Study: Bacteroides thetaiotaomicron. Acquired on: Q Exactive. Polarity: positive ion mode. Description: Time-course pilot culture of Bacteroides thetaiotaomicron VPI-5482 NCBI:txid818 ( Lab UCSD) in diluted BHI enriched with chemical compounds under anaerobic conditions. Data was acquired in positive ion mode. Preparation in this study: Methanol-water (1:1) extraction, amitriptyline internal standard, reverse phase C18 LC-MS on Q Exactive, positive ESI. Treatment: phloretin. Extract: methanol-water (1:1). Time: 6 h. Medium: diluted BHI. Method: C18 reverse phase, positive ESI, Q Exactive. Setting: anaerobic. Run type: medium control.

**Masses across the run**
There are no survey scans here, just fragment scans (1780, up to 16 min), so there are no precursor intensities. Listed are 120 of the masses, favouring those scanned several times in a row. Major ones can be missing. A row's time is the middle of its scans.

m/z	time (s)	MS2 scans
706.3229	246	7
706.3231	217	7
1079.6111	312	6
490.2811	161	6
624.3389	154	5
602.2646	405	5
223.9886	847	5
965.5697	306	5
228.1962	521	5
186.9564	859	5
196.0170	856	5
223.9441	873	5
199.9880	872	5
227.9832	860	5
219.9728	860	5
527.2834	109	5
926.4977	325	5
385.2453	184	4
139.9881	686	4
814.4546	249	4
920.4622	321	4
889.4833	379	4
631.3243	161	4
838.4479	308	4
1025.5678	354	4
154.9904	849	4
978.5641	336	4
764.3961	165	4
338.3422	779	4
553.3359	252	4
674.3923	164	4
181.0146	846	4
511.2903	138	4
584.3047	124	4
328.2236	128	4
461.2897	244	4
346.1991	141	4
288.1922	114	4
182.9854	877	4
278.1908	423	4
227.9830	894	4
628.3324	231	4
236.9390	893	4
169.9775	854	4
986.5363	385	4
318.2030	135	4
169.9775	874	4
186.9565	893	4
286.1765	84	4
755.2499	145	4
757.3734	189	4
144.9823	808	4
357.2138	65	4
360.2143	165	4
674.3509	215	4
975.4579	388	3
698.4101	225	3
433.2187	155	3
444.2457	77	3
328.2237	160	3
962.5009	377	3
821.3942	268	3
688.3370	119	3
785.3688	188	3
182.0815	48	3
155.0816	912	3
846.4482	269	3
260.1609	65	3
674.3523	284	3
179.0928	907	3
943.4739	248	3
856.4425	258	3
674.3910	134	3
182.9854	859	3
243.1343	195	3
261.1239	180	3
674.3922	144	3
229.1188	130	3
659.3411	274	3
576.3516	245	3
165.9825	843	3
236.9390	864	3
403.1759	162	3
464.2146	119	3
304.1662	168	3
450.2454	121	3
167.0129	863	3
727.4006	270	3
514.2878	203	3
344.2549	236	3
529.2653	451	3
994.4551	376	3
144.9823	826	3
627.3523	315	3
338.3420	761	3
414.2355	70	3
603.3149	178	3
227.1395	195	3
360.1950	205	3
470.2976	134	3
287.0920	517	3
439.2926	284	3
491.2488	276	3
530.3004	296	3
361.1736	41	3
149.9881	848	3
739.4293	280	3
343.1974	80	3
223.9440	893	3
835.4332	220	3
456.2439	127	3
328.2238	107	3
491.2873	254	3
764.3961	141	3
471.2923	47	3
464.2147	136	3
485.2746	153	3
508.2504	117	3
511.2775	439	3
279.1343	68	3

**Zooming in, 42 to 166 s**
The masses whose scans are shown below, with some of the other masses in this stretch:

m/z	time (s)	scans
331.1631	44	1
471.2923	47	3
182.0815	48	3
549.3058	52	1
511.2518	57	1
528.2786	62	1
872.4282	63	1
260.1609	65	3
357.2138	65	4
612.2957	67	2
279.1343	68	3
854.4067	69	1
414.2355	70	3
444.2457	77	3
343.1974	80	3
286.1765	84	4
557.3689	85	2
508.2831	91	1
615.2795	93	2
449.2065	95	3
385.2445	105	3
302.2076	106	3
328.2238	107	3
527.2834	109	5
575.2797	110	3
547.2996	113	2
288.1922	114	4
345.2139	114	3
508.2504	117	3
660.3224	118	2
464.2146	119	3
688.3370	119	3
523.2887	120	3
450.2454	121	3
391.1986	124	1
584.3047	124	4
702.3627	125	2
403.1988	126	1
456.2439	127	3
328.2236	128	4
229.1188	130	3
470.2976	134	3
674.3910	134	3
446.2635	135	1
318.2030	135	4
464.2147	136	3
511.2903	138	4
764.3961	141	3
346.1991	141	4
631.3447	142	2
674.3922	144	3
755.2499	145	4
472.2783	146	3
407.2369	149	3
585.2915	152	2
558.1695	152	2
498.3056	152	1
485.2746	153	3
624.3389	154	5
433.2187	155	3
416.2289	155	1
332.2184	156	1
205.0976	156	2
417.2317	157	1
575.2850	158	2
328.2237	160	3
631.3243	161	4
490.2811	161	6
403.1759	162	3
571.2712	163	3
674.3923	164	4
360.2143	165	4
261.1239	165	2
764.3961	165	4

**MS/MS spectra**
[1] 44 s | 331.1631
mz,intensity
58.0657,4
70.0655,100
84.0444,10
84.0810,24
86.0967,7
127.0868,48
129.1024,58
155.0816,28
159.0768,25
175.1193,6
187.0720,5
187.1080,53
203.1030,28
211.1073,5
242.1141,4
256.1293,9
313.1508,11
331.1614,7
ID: Ion C13H23N4O6+, likely [M+H]+ of C13H22N4O6; structure open.
Peak assignments:
- m/z 331.1614 C13H23N4O6+ precursor
- m/z 313.1508 C13H21N4O5+ (loss of H2O)
- m/z 256.1293 C11H18N3O4+ (loss of C2H5NO2)
- m/z 242.1141 C10H16N3O4+ (loss of C3H7NO2)
- m/z 211.1073 C10H15N2O3+ (loss of C3H8N2O3)
- m/z 203.1030 C8H15N2O4+ (loss of C5H8N2O2)
- m/z 187.1080 C8H15N2O3+ (loss of C5H8N2O3)
- m/z 187.0720 C7H11N2O4+ (loss of C6H12N2O2)
- m/z 175.1193 C6H15N4O2+ (loss of C7H8O4)
- m/z 159.0768 C6H11N2O3+ (loss of C7H12N2O3)
- m/z 155.0816 C7H11N2O2+ (loss of C6H12N2O4)
- m/z 129.1024 C6H13N2O+
- m/z 127.0868 C6H11N2O+
- m/z 86.0967 C5H12N+
- m/z 84.0810 C5H10N+
- m/z 84.0444 C4H6NO+
- m/z 70.0655 C4H8N+
- m/z 58.0657 C3H8N+

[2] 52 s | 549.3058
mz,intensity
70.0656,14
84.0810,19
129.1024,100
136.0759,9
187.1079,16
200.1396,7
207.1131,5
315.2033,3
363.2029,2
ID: [M+H]+ of C26H40N6O7; a weak lead is CC(NC(=O)C1CCCN1C(=O)C(CCCCN)NC(=O)C(C)NC(=O)C(N)Cc1ccc(O)cc1)C(=O)O or something close to it. Likely class: Polypeptides.
Peak assignments:
- m/z 207.1131 C11H15N2O2+
- m/z 200.1396 C9H18N3O2+
- m/z 187.1079 C8H15N2O3+
- m/z 136.0759 C8H10NO+
- m/z 129.1024 C6H13N2O+
- m/z 84.0810 C5H10N+
- m/z 70.0656 C4H8N+

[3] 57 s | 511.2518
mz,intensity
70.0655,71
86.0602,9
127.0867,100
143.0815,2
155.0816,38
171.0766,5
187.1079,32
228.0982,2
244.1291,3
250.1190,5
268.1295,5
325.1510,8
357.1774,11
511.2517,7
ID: [M+H]+ of C22H34N6O8; a weak lead is CC(NC(=O)C1CCCN1C(=O)CNC(=O)C1CC(O)CN1C(=O)C1CCCN1C(=O)CN)C(=O)O or something close to it. Likely class: Polypeptides.
Peak assignments:
- m/z 511.2517 C22H35N6O8+ precursor
- m/z 357.1774 C15H25N4O6+ (loss of C7H10N2O2)
- m/z 325.1510 C14H21N4O5+ (loss of C8H14N2O3)
- m/z 268.1295 C12H18N3O4+
- m/z 250.1190 C12H16N3O3+
- m/z 187.1079 C8H15N2O3+
- m/z 171.0766 C7H11N2O3+
- m/z 155.0816 C7H11N2O2+
- m/z 127.0867 C6H11N2O+
- m/z 86.0602 C4H8NO+
- m/z 70.0655 C4H8N+

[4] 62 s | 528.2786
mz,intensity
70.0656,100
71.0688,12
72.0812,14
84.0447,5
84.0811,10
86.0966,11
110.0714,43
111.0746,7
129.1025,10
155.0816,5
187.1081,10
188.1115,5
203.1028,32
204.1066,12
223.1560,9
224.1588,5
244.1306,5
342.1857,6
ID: Comes out with scan 3, and together they fit one molecule, C22H34N6O8, as [M+H]+ there and [M+NH4]+ here. That would make the ion C22H38N7O8+.
Peak assignments:
- m/z 244.1306 C11H14N7+
- m/z 223.1560 C11H19N4O+
- m/z 203.1028 C8H15N2O4+
- m/z 187.1081 C8H15N2O3+
- m/z 155.0816 C7H11N2O2+
- m/z 129.1025 C6H13N2O+
- m/z 110.0714 C5H8N3+
- m/z 86.0966 C5H12N+
- m/z 84.0811 C5H10N+
- m/z 84.0447 C4H6NO+
- m/z 72.0812 C4H10N+
- m/z 70.0656 C4H8N+

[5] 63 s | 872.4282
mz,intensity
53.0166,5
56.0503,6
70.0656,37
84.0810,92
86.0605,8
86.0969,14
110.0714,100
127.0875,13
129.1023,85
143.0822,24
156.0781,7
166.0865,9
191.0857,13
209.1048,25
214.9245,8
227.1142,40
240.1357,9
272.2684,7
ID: Low-mass fragments fit 143.0822 C6H11N2O2+, 129.1023 C6H13N2O+, 110.0714 C5H8N3+, 86.0969 C5H12N+, 86.0605 C4H8NO+, 84.0810 C5H10N+, 70.0656 C4H8N+. Often a marker: 110.0714 (histidine immonium), 84.0810 (lysine or pipecolate immonium), 70.0656 (proline immonium); isomers are possible.

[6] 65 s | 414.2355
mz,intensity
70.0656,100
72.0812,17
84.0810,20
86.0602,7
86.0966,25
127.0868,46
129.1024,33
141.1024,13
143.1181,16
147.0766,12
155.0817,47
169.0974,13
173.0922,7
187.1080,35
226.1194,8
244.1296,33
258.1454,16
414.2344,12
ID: [M+H]+ of C18H31N5O6; a weak lead is CC(N)C(=O)NC(C(=O)NCC(=O)N1CCCC1C(=O)NC(C)C(=O)O)C(C)C or something close to it. Likely class: Polypeptides.
Peak assignments:
- m/z 414.2344 C18H32N5O6+ precursor
- m/z 258.1454 C11H20N3O4+ (loss of C7H12N2O2)
- m/z 244.1296 C10H18N3O4+ (loss of C8H14N2O2)
- m/z 226.1194 C10H16N3O3+ (loss of C8H16N2O3)
- m/z 187.1080 C8H15N2O3+
- m/z 173.0922 C7H13N2O3+
- m/z 169.0974 C8H13N2O2+
- m/z 155.0817 C7H11N2O2+
- m/z 147.0766 C5H11N2O3+
- m/z 143.1181 C7H15N2O+
- m/z 141.1024 C7H13N2O+
- m/z 129.1024 C6H13N2O+
- m/z 127.0868 C6H11N2O+
- m/z 86.0966 C5H12N+
- m/z 86.0602 C4H8NO+
- m/z 84.0810 C5H10N+
- m/z 72.0812 C4H10N+
- m/z 70.0656 C4H8N+
Candidates for C18H31N5O6 [M+H]+, with the chance of each:
- CC(N)C(=O)NC(C(=O)NCC(=O)N1CCCC1C(=O)NC(C)C(=O)O)C(C)C, p=0.39
- CC(NC(=O)C1CCCN1C(=O)CNC(=O)C(C)NC(=O)C(N)C(C)C)C(=O)O (in silico), p=0.03
- not listed, p=0.58

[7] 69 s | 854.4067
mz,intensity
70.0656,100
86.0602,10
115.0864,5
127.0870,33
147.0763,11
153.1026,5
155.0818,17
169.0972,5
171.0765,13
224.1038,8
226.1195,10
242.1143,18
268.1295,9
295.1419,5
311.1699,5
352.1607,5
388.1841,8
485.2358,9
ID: Low-mass fragments fit 171.0765 C7H11N2O3+, 155.0818 C7H11N2O2+, 153.1026 C8H13N2O+, 147.0763 C5H11N2O3+, 127.0870 C6H11N2O+, 115.0864 C5H11N2O+, 86.0602 C4H8NO+, 70.0656 C4H8N+. Often a marker: 70.0656 (proline immonium); isomers are possible.

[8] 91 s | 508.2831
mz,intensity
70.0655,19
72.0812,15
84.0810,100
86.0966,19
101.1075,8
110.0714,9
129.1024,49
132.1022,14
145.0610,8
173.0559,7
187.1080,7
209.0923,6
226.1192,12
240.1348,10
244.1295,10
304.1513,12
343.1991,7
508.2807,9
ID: Low-mass fragments fit 173.0559 C6H9N2O4+, 145.0610 C5H9N2O3+, 132.1022 C6H14NO2+, 129.1024 C6H13N2O+, 110.0714 C5H8N3+, 101.1075 C5H13N2+, 86.0966 C5H12N+, 84.0810 C5H10N+, 72.0812 C4H10N+, 70.0655 C4H8N+. Often a marker: 86.0966 (leucine or isoleucine immonium), 84.0810 (lysine or pipecolate immonium), 70.0655 (proline immonium); isomers are possible.

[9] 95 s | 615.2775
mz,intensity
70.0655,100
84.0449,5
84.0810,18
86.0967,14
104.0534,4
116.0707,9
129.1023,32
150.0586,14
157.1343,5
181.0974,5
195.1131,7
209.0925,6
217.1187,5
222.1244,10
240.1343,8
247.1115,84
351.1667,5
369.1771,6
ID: Best ion formula, uncertain: C27H40N6NaO9+. Another ion of the same compound would help confirm this.
Peak assignments:
- m/z 369.1771 C16H25N4O6+
- m/z 247.1115 C18H15O+
- m/z 240.1343 C11H18N3O3+
- m/z 222.1244 C11H16N3O2+
- m/z 217.1187 C9H17N2O4+
- m/z 209.0925 C10H13N2O3+
- m/z 195.1131 C10H15N2O2+
- m/z 181.0974 C9H13N2O2+
- m/z 157.1343 C8H17N2O+
- m/z 129.1023 C6H13N2O+
- m/z 116.0707 C5H10NO2+
- m/z 86.0967 C5H12N+
- m/z 84.0810 C5H10N+
- m/z 84.0449 C4H6NO+
- m/z 70.0655 C4H8N+

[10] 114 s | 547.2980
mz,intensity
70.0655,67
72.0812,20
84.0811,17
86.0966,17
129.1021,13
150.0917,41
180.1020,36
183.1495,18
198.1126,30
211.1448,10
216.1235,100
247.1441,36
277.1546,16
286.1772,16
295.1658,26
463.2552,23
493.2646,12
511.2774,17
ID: Best ion formula, uncertain: C24H43N4O10+.
Peak assignments:
- m/z 511.2774 C24H39N4O8+ (loss of 2 H2O)
- m/z 493.2646 C24H37N4O7+ (loss of 3 H2O)
- m/z 295.1658 C15H23N2O4+
- m/z 286.1772 C13H24N3O4+
- m/z 277.1546 C15H21N2O3+
- m/z 247.1441 C14H19N2O2+
- m/z 216.1235 C10H18NO4+
- m/z 211.1448 C11H19N2O2+
- m/z 198.1126 C10H16NO3+
- m/z 183.1495 C10H19N2O+
- m/z 180.1020 C10H14NO2+
- m/z 150.0917 C9H12NO+
- m/z 129.1021 C6H13N2O+
- m/z 86.0966 C5H12N+
- m/z 84.0811 C5H10N+
- m/z 72.0812 C4H10N+
- m/z 70.0655 C4H8N+

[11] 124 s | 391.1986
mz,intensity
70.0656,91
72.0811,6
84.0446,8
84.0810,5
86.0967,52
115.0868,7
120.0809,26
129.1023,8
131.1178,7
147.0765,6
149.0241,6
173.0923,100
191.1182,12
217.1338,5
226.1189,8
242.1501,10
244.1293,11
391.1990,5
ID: Best ion formula, uncertain: C19H27N4O5+.
Peak assignments:
- m/z 391.1990 C19H27N4O5+ precursor
- m/z 244.1293 C10H18N3O4+ (loss of C9H9NO)
- m/z 242.1501 C11H20N3O3+ (loss of C8H7NO2)
- m/z 226.1189 C10H16N3O3+ (loss of C9H11NO2)
- m/z 217.1338 C13H17N2O+ (loss of C6H10N2O4)
- m/z 191.1182 C11H15N2O+
- m/z 173.0923 C7H13N2O3+
- m/z 149.0241 C8H5O3+
- m/z 147.0765 C5H11N2O3+
- m/z 131.1178 C6H15N2O+
- m/z 129.1023 C6H13N2O+
- m/z 120.0809 C8H10N+
- m/z 115.0868 C5H11N2O+
- m/z 86.0967 C5H12N+
- m/z 84.0810 C5H10N+
- m/z 84.0446 C4H6NO+
- m/z 72.0811 C4H10N+
- m/z 70.0656 C4H8N+

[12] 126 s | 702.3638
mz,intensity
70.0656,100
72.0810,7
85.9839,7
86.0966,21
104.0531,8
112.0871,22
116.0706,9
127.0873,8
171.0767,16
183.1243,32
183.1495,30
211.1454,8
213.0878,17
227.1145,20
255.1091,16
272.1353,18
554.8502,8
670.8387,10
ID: Low-mass fragments fit 171.0767 C7H11N2O3+, 127.0873 C6H11N2O+, 116.0706 C5H10NO2+, 112.0871 C5H10N3+, 86.0966 C5H12N+, 72.0810 C4H10N+, 70.0656 C4H8N+. Often a marker: 86.0966 (leucine or isoleucine immonium), 70.0656 (proline immonium); isomers are possible.

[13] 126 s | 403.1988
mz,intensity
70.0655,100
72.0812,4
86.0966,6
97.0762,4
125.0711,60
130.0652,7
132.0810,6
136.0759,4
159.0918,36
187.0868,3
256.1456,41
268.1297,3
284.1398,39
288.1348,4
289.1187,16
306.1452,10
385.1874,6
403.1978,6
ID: [M+H]+ of C20H26N4O5; probably CC(O)C(NC(=O)C(Cc1c[nH]c2ccccc12)NC(=O)C1CCCN1)C(=O)O or a near isomer. Likely class: Carboxylic acids and derivatives.
Peak assignments:
- m/z 403.1978 C20H27N4O5+ precursor
- m/z 385.1874 C20H25N4O4+ (loss of H2O)
- m/z 306.1452 C15H20N3O4+ (loss of C5H7NO)
- m/z 289.1187 C15H17N2O4+ (loss of C5H10N2O)
- m/z 284.1398 C16H18N3O2+ (loss of C4H9NO3)
- m/z 256.1456 C15H18N3O+ (loss of C5H9NO4)
- m/z 159.0918 C10H11N2+
- m/z 136.0759 C8H10NO+
- m/z 132.0810 C9H10N+
- m/z 130.0652 C9H8N+
- m/z 125.0711 C6H9N2O+
- m/z 86.0966 C5H12N+
- m/z 70.0655 C4H8N+

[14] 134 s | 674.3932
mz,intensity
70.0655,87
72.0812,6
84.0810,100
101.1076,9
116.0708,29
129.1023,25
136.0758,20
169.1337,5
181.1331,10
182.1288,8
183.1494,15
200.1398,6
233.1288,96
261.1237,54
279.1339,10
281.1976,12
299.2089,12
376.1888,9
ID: Low-mass fragments fit 136.0758 C8H10NO+, 129.1023 C6H13N2O+, 116.0708 C5H10NO2+, 101.1076 C5H13N2+, 84.0810 C5H10N+, 72.0812 C4H10N+, 70.0655 C4H8N+. Often a marker: 136.0758 (tyrosine immonium), 84.0810 (lysine or pipecolate immonium), 70.0655 (proline immonium); isomers are possible.

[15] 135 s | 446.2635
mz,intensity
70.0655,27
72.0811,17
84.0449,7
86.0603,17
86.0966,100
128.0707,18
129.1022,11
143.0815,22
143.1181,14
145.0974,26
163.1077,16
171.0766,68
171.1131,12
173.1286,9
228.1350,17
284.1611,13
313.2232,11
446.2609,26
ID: Ion C19H36N5O7+, likely [M+H]+ of C19H35N5O7; structure open.
Peak assignments:
- m/z 446.2609 C19H36N5O7+ precursor
- m/z 313.2232 C15H29N4O3+ (loss of C4H7NO4)
- m/z 284.1611 C13H22N3O4+ (loss of C6H14N2O3)
- m/z 228.1350 C10H18N3O3+
- m/z 173.1286 C8H17N2O2+
- m/z 171.1131 C8H15N2O2+
- m/z 171.0766 C7H11N2O3+
- m/z 163.1077 C6H15N2O3+
- m/z 145.0974 C6H13N2O2+
- m/z 143.1181 C7H15N2O+
- m/z 143.0815 C6H11N2O2+
- m/z 129.1022 C6H13N2O+
- m/z 128.0707 C6H10NO2+
- m/z 86.0966 C5H12N+
- m/z 86.0603 C4H8NO+
- m/z 84.0449 C4H6NO+
- m/z 72.0811 C4H10N+
- m/z 70.0655 C4H8N+

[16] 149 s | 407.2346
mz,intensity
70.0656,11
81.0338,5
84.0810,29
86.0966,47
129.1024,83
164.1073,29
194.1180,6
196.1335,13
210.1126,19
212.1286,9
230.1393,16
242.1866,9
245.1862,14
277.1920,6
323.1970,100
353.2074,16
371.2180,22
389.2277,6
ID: Low-mass fragments fit 164.1073 C10H14NO+, 129.1024 C6H13N2O+, 86.0966 C5H12N+, 84.0810 C5H10N+, 81.0338 C5H5O+, 70.0656 C4H8N+. Often a marker: 86.0966 (leucine or isoleucine immonium), 84.0810 (lysine or pipecolate immonium); isomers are possible.

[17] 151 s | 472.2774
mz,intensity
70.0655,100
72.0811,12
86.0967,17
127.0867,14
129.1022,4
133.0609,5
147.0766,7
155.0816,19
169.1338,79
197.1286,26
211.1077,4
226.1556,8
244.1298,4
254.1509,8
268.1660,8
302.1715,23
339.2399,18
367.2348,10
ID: Best ion formula, uncertain: C21H38N5O7+. This spectrum alone may not be enough to confirm it.
Peak assignments:
- m/z 367.2348 C18H31N4O4+ (loss of C3H7NO3)
- m/z 339.2399 C17H31N4O3+ (loss of C4H7NO4)
- m/z 302.1715 C13H24N3O5+ (loss of C8H14N2O2)
- m/z 268.1660 C13H22N3O3+
- m/z 254.1509 C12H20N3O3+
- m/z 244.1298 C10H18N3O4+
- m/z 226.1556 C11H20N3O2+
- m/z 211.1077 C10H15N2O3+
- m/z 197.1286 C10H17N2O2+
- m/z 169.1338 C9H17N2O+
- m/z 155.0816 C7H11N2O2+
- m/z 147.0766 C5H11N2O3+
- m/z 133.0609 C4H9N2O3+
- m/z 127.0867 C6H11N2O+
- m/z 86.0967 C5H12N+
- m/z 72.0811 C4H10N+
- m/z 70.0655 C4H8N+

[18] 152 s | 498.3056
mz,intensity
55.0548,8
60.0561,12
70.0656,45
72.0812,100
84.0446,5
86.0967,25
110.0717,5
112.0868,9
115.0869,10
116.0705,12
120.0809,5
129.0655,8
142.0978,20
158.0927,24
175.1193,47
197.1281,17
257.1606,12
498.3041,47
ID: Ion C22H40N7O6+, likely [M+H]+ of C22H39N7O6; structure open. Likely class: Polypeptides.
Peak assignments:
- m/z 498.3041 C22H40N7O6+ precursor
- m/z 257.1606 C11H21N4O3+
- m/z 197.1281 C10H17N2O2+
- m/z 175.1193 C6H15N4O2+
- m/z 158.0927 C6H12N3O2+
- m/z 142.0978 C6H12N3O+
- m/z 129.0655 C5H9N2O2+
- m/z 120.0809 C8H10N+
- m/z 116.0705 C5H10NO2+
- m/z 115.0869 C5H11N2O+
- m/z 112.0868 C5H10N3+
- m/z 110.0717 C5H8N3+
- m/z 86.0967 C5H12N+
- m/z 84.0446 C4H6NO+
- m/z 72.0812 C4H10N+
- m/z 70.0656 C4H8N+
- m/z 55.0548 C4H7+
Candidates for C22H39N7O6 [M+H]+, with the chance of each:
- CCC(C)C(NC(=O)C(NC(=O)C1CCC(=O)N1)C(C)C)C(=O)NC(CCCNC(=N)N)C(=O)O (in silico), p=0.15
- CC(C)CC(NC(=O)C(NC(=O)C1CCC(=O)N1)C(C)C)C(=O)NC(CCCNC(=N)N)C(=O)O (in silico), p=0.03
- not listed, p=0.82

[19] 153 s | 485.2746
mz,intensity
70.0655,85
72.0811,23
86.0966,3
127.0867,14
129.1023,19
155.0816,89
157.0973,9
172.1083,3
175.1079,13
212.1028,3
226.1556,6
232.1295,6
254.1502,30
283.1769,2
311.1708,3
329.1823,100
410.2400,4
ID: Best ion formula, uncertain: C21H37N6O7+. A better scan would help confirm this.
Peak assignments:
- m/z 410.2400 C19H32N5O5+ (loss of C2H5NO2)
- m/z 329.1823 C14H25N4O5+ (loss of C7H12N2O2)
- m/z 254.1502 C12H20N3O3+
- m/z 232.1295 C9H18N3O4+
- m/z 226.1556 C11H20N3O2+
- m/z 175.1079 C7H15N2O3+
- m/z 157.0973 C7H13N2O2+
- m/z 155.0816 C7H11N2O2+
- m/z 129.1023 C6H13N2O+
- m/z 127.0867 C6H11N2O+
- m/z 72.0811 C4H10N+
- m/z 70.0655 C4H8N+

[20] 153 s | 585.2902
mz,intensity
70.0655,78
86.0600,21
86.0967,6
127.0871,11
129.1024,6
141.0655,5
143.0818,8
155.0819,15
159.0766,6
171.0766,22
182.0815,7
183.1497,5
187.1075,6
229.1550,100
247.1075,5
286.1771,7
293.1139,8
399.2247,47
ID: Best ion formula, uncertain: C25H41N6O10+.
Peak assignments:
- m/z 399.2247 C18H31N4O6+ (loss of C7H10N2O4)
- m/z 286.1771 C13H24N3O4+
- m/z 247.1075 C13H15N2O3+
- m/z 229.1550 C11H21N2O3+
- m/z 187.1075 C8H15N2O3+
- m/z 183.1497 C10H19N2O+
- m/z 182.0815 C9H12NO3+
- m/z 171.0766 C7H11N2O3+
- m/z 159.0766 C6H11N2O3+
- m/z 155.0819 C7H11N2O2+
- m/z 143.0818 C6H11N2O2+
- m/z 141.0655 C6H9N2O2+
- m/z 129.1024 C6H13N2O+
- m/z 127.0871 C6H11N2O+
- m/z 86.0967 C5H12N+
- m/z 86.0600 C4H8NO+
- m/z 70.0655 C4H8N+

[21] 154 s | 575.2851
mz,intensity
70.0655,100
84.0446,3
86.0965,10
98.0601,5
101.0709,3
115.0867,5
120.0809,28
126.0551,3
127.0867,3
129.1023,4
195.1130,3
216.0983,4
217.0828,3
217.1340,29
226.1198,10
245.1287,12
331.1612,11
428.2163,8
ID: [M+H]+ of C27H38N6O8; probably NC(=O)CCC(NC(=O)C1CCCN1C(=O)C1CCCN1C(=O)C(N)Cc1ccccc1)C(=O)NC(CO)C(=O)O or a near isomer. Likely class: Polypeptides.
Peak assignments:
- m/z 331.1612 C13H23N4O6+
- m/z 245.1287 C14H17N2O2+
- m/z 226.1198 C10H16N3O3+
- m/z 217.1340 C13H17N2O+
- m/z 216.0983 C8H14N3O4+
- m/z 120.0809 C8H10N+
- m/z 115.0867 C5H11N2O+
- m/z 98.0601 C5H8NO+
- m/z 86.0965 C5H12N+
- m/z 70.0655 C4H8N+

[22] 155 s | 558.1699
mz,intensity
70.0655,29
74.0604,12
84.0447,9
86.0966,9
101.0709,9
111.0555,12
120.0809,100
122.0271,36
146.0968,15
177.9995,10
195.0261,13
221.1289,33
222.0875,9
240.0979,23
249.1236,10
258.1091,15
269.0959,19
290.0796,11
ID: Ion C22H32N5O8S2+, likely [M+H]+ of C22H31N5O8S2; structure open.
Peak assignments:
- m/z 249.1236 C13H17N2O3+
- m/z 240.0979 C10H14N3O4+
- m/z 222.0875 C10H12N3O3+
- m/z 221.1289 C12H17N2O2+
- m/z 146.0968 C10H12N+
- m/z 122.0271 C3H8NO2S+
- m/z 120.0809 C8H10N+
- m/z 111.0555 C5H7N2O+
- m/z 101.0709 C4H9N2O+
- m/z 86.0966 C5H12N+
- m/z 84.0447 C4H6NO+
- m/z 74.0604 C3H8NO+
- m/z 70.0655 C4H8N+
Candidates for C22H31N5O8S2 [M+H]+, with the chance of each:
- CC(O)C1NC(=O)C(CO)NC(=O)C(N)CSSCC(C(=O)O)NC(=O)C(Cc2ccccc2)NC1=O (in silico), p=0.10
- not listed, p=0.90

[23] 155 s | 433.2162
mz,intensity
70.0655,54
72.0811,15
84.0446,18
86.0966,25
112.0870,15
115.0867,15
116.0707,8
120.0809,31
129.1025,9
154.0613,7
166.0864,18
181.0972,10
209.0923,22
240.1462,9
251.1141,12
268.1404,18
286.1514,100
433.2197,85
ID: Low-mass fragments fit 154.0613 C6H8N3O2+, 129.1025 C6H13N2O+, 120.0809 C8H10N+, 116.0707 C5H10NO2+, 115.0867 C5H11N2O+, 112.0870 C5H10N3+, 86.0966 C5H12N+, 84.0446 C4H6NO+, 72.0811 C4H10N+, 70.0655 C4H8N+. Often a marker: 120.0809 (phenylalanine immonium), 86.0966 (leucine or isoleucine immonium), 84.0446 (glutamate or glutamine fragment); isomers are possible.

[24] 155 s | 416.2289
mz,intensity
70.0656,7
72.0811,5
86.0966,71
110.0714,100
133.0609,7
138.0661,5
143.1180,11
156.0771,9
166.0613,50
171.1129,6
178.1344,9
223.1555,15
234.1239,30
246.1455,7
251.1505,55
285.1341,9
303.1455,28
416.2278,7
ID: [M+H]+ of C21H29N5O4; a weak lead is CCC(C)C(N)C(=O)NC(Cc1cnc[nH]1)C(=O)NC(Cc1ccccc1)C(=O)O or something close to it. Likely class: Polypeptides.
Peak assignments:
- m/z 416.2278 C21H30N5O4+ precursor
- m/z 303.1455 C15H19N4O3+ (loss of C6H11NO)
- m/z 285.1341 C15H17N4O2+ (loss of C6H13NO2)
- m/z 251.1505 C12H19N4O2+ (loss of C9H11NO2)
- m/z 246.1455 C10H20N3O4+ (loss of C11H10N2)
- m/z 234.1239 C12H16N3O2+ (loss of C9H14N2O2)
- m/z 223.1555 C11H19N4O+ (loss of C10H11NO3)
- m/z 178.1344 C10H16N3+
- m/z 171.1129 C8H15N2O2+
- m/z 166.0613 C7H8N3O2+
- m/z 156.0771 C6H10N3O2+
- m/z 143.1180 C7H15N2O+
- m/z 138.0661 C6H8N3O+
- m/z 133.0609 C4H9N2O3+
- m/z 110.0714 C5H8N3+
- m/z 86.0966 C5H12N+
- m/z 72.0811 C4H10N+
- m/z 70.0656 C4H8N+
Candidates for C21H29N5O4 [M+H]+, with the chance of each:
- CCC(C)C(N)C(=O)NC(Cc1cnc[nH]1)C(=O)NC(Cc1ccccc1)C(=O)O, p=0.19
- CC(C)CC(N)C(=O)NC(Cc1cnc[nH]1)C(=O)NC(Cc1ccccc1)C(=O)O, p=0.04
- not listed, p=0.77

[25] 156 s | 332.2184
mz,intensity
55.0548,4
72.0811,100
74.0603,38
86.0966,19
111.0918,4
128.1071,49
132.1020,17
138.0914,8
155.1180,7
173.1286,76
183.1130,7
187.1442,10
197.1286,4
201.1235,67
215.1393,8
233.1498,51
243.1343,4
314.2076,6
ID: Ion C15H30N3O5+, likely [M+H]+ of C15H29N3O5; structure open. Likely class: Polypeptides.
Peak assignments:
- m/z 314.2076 C15H28N3O4+ (loss of H2O)
- m/z 243.1343 C11H19N2O4+ (loss of C4H11NO)
- m/z 233.1498 C10H21N2O4+ (loss of C5H9NO)
- m/z 215.1393 C10H19N2O3+ (loss of C5H11NO2)
- m/z 201.1235 C9H17N2O3+ (loss of C6H13NO2)
- m/z 197.1286 C10H17N2O2+ (loss of C5H13NO3)
- m/z 187.1442 C9H19N2O2+ (loss of C6H11NO3)
- m/z 183.1130 C9H15N2O2+ (loss of C6H15NO3)
- m/z 173.1286 C8H17N2O2+ (loss of C7H13NO3)
- m/z 155.1180 C8H15N2O+ (loss of C7H15NO4)
- m/z 138.0914 C8H12NO+ (loss of C7H18N2O4)
- m/z 132.1020 C6H14NO2+
- m/z 128.1071 C7H14NO+
- m/z 111.0918 C6H11N2+
- m/z 86.0966 C5H12N+
- m/z 74.0603 C3H8NO+
- m/z 72.0811 C4H10N+
- m/z 55.0548 C4H7+
Candidates for C15H29N3O5 [M+H]+, with the chance of each:
- Val-Thr-Leu, CC(C)CC(NC(=O)C(NC(=O)C(N)C(C)C)C(C)O)C(=O)O, p=0.16
- Val-Thr-Ile, CCC(C)C(NC(=O)C(NC(=O)C(N)C(C)C)C(C)O)C(=O)O, p=0.06
- not listed, p=0.78

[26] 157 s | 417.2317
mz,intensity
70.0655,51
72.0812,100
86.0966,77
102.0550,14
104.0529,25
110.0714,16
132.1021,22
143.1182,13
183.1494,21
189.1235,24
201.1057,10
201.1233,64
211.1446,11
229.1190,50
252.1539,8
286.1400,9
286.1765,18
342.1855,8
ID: Best ion formula, uncertain: C21H30N5O4+. The selected precursor is its M+1 isotope peak.

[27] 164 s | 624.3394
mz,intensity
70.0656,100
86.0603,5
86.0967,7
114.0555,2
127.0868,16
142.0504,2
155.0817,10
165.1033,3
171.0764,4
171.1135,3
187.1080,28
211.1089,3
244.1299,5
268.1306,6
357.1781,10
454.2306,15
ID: Low-mass fragments fit 155.0817 C7H11N2O2+, 127.0868 C6H11N2O+, 86.0967 C5H12N+, 70.0656 C4H8N+. Often a marker: 70.0656 (proline immonium); isomers are possible.

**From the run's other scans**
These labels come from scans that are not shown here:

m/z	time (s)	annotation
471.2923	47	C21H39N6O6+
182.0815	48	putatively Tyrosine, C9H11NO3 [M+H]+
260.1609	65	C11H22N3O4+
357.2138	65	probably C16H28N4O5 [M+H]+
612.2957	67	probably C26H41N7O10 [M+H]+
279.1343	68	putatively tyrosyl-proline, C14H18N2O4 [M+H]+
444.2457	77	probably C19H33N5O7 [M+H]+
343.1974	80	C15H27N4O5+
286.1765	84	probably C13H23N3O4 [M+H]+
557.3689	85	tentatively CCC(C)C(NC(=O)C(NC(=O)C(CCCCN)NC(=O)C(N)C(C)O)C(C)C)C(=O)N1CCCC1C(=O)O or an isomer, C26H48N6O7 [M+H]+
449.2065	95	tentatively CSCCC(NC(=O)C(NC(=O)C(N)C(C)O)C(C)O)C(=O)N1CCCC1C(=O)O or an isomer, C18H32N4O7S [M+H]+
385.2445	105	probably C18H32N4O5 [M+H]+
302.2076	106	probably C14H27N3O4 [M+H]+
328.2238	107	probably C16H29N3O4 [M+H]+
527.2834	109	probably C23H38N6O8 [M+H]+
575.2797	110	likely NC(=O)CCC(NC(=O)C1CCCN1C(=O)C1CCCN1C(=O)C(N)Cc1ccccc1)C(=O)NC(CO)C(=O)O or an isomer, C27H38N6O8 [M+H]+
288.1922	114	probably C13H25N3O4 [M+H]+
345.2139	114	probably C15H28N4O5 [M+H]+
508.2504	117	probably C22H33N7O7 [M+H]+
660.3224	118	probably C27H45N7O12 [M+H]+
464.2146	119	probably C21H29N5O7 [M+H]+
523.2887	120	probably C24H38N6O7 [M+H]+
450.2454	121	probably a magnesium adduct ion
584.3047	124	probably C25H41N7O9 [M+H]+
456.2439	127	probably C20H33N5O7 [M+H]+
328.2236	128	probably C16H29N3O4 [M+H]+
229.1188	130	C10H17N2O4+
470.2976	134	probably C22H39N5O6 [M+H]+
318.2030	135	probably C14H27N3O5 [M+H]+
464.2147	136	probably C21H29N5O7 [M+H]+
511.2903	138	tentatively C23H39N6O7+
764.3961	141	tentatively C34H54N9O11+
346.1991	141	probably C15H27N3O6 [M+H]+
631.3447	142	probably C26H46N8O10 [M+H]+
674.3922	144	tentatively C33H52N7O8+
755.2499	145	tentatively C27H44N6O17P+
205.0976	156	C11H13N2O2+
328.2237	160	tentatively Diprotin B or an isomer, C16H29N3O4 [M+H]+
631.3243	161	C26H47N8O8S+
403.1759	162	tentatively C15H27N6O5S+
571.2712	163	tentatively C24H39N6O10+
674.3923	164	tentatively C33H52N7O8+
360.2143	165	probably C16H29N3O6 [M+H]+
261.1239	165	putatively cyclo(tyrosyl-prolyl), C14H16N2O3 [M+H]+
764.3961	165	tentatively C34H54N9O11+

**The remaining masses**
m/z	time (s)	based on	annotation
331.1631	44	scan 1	probably C13H22N4O6 [M+H]+
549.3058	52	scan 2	tentatively CC(NC(=O)C1CCCN1C(=O)C(CCCCN)NC(=O)C(C)NC(=O)C(N)Cc1ccc(O)cc1)C(=O)O or an isomer, C26H40N6O7 [M+H]+
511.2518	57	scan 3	tentatively CC(NC(=O)C1CCCN1C(=O)CNC(=O)C1CC(O)CN1C(=O)C1CCCN1C(=O)CN)C(=O)O or an isomer, C22H34N6O8 [M+H]+
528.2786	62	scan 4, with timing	probably [M+NH4]+ of the molecule that gives 511.2518 (C22H34N6O8)
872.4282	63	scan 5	unknown
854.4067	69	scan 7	unknown
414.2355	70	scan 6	tentatively CC(N)C(=O)NC(C(=O)NCC(=O)N1CCCC1C(=O)NC(C)C(=O)O)C(C)C or an isomer, C18H31N5O6 [M+H]+
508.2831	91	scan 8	unknown
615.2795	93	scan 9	tentatively C27H40N6NaO9+
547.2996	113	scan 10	tentatively C24H43N4O10+
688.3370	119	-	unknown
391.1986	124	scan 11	tentatively C19H27N4O5+
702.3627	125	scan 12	unknown
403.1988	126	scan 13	likely CC(O)C(NC(=O)C(Cc1c[nH]c2ccccc12)NC(=O)C1CCCN1)C(=O)O or an isomer, C20H26N4O5 [M+H]+
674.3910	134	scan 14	unknown
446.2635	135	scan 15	probably C19H35N5O7 [M+H]+
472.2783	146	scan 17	tentatively C21H38N5O7+
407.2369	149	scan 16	unknown
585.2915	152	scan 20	tentatively C25H41N6O10+
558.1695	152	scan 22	probably C22H31N5O8S2 [M+H]+
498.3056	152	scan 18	probably C22H39N7O6 [M+H]+
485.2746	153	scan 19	tentatively C21H37N6O7+
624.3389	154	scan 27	unknown
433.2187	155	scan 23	unknown
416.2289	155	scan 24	tentatively CCC(C)C(N)C(=O)NC(Cc1cnc[nH]1)C(=O)NC(Cc1ccccc1)C(=O)O or an isomer, C21H29N5O4 [M+H]+
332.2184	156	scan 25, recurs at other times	probably C15H29N3O5 [M+H]+ (perhaps background, or a peak's tail)
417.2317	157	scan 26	perhaps an isotope peak of C21H30N5O4+
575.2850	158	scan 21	likely NC(=O)CCC(NC(=O)C1CCCN1C(=O)C1CCCN1C(=O)C(N)Cc1ccccc1)C(=O)NC(CO)C(=O)O or an isomer, C27H38N6O8 [M+H]+
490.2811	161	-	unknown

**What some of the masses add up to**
- At 57 s, 2 masses probably come from one molecule, tentatively CC(NC(=O)C1CCCN1C(=O)CNC(=O)C1CC(O)CN1C(=O)C1CCCN1C(=O)CN)C(=O)O or an isomer (C22H34N6O8): 511.2518 [M+H]+ and 528.2786 [M+NH4]+.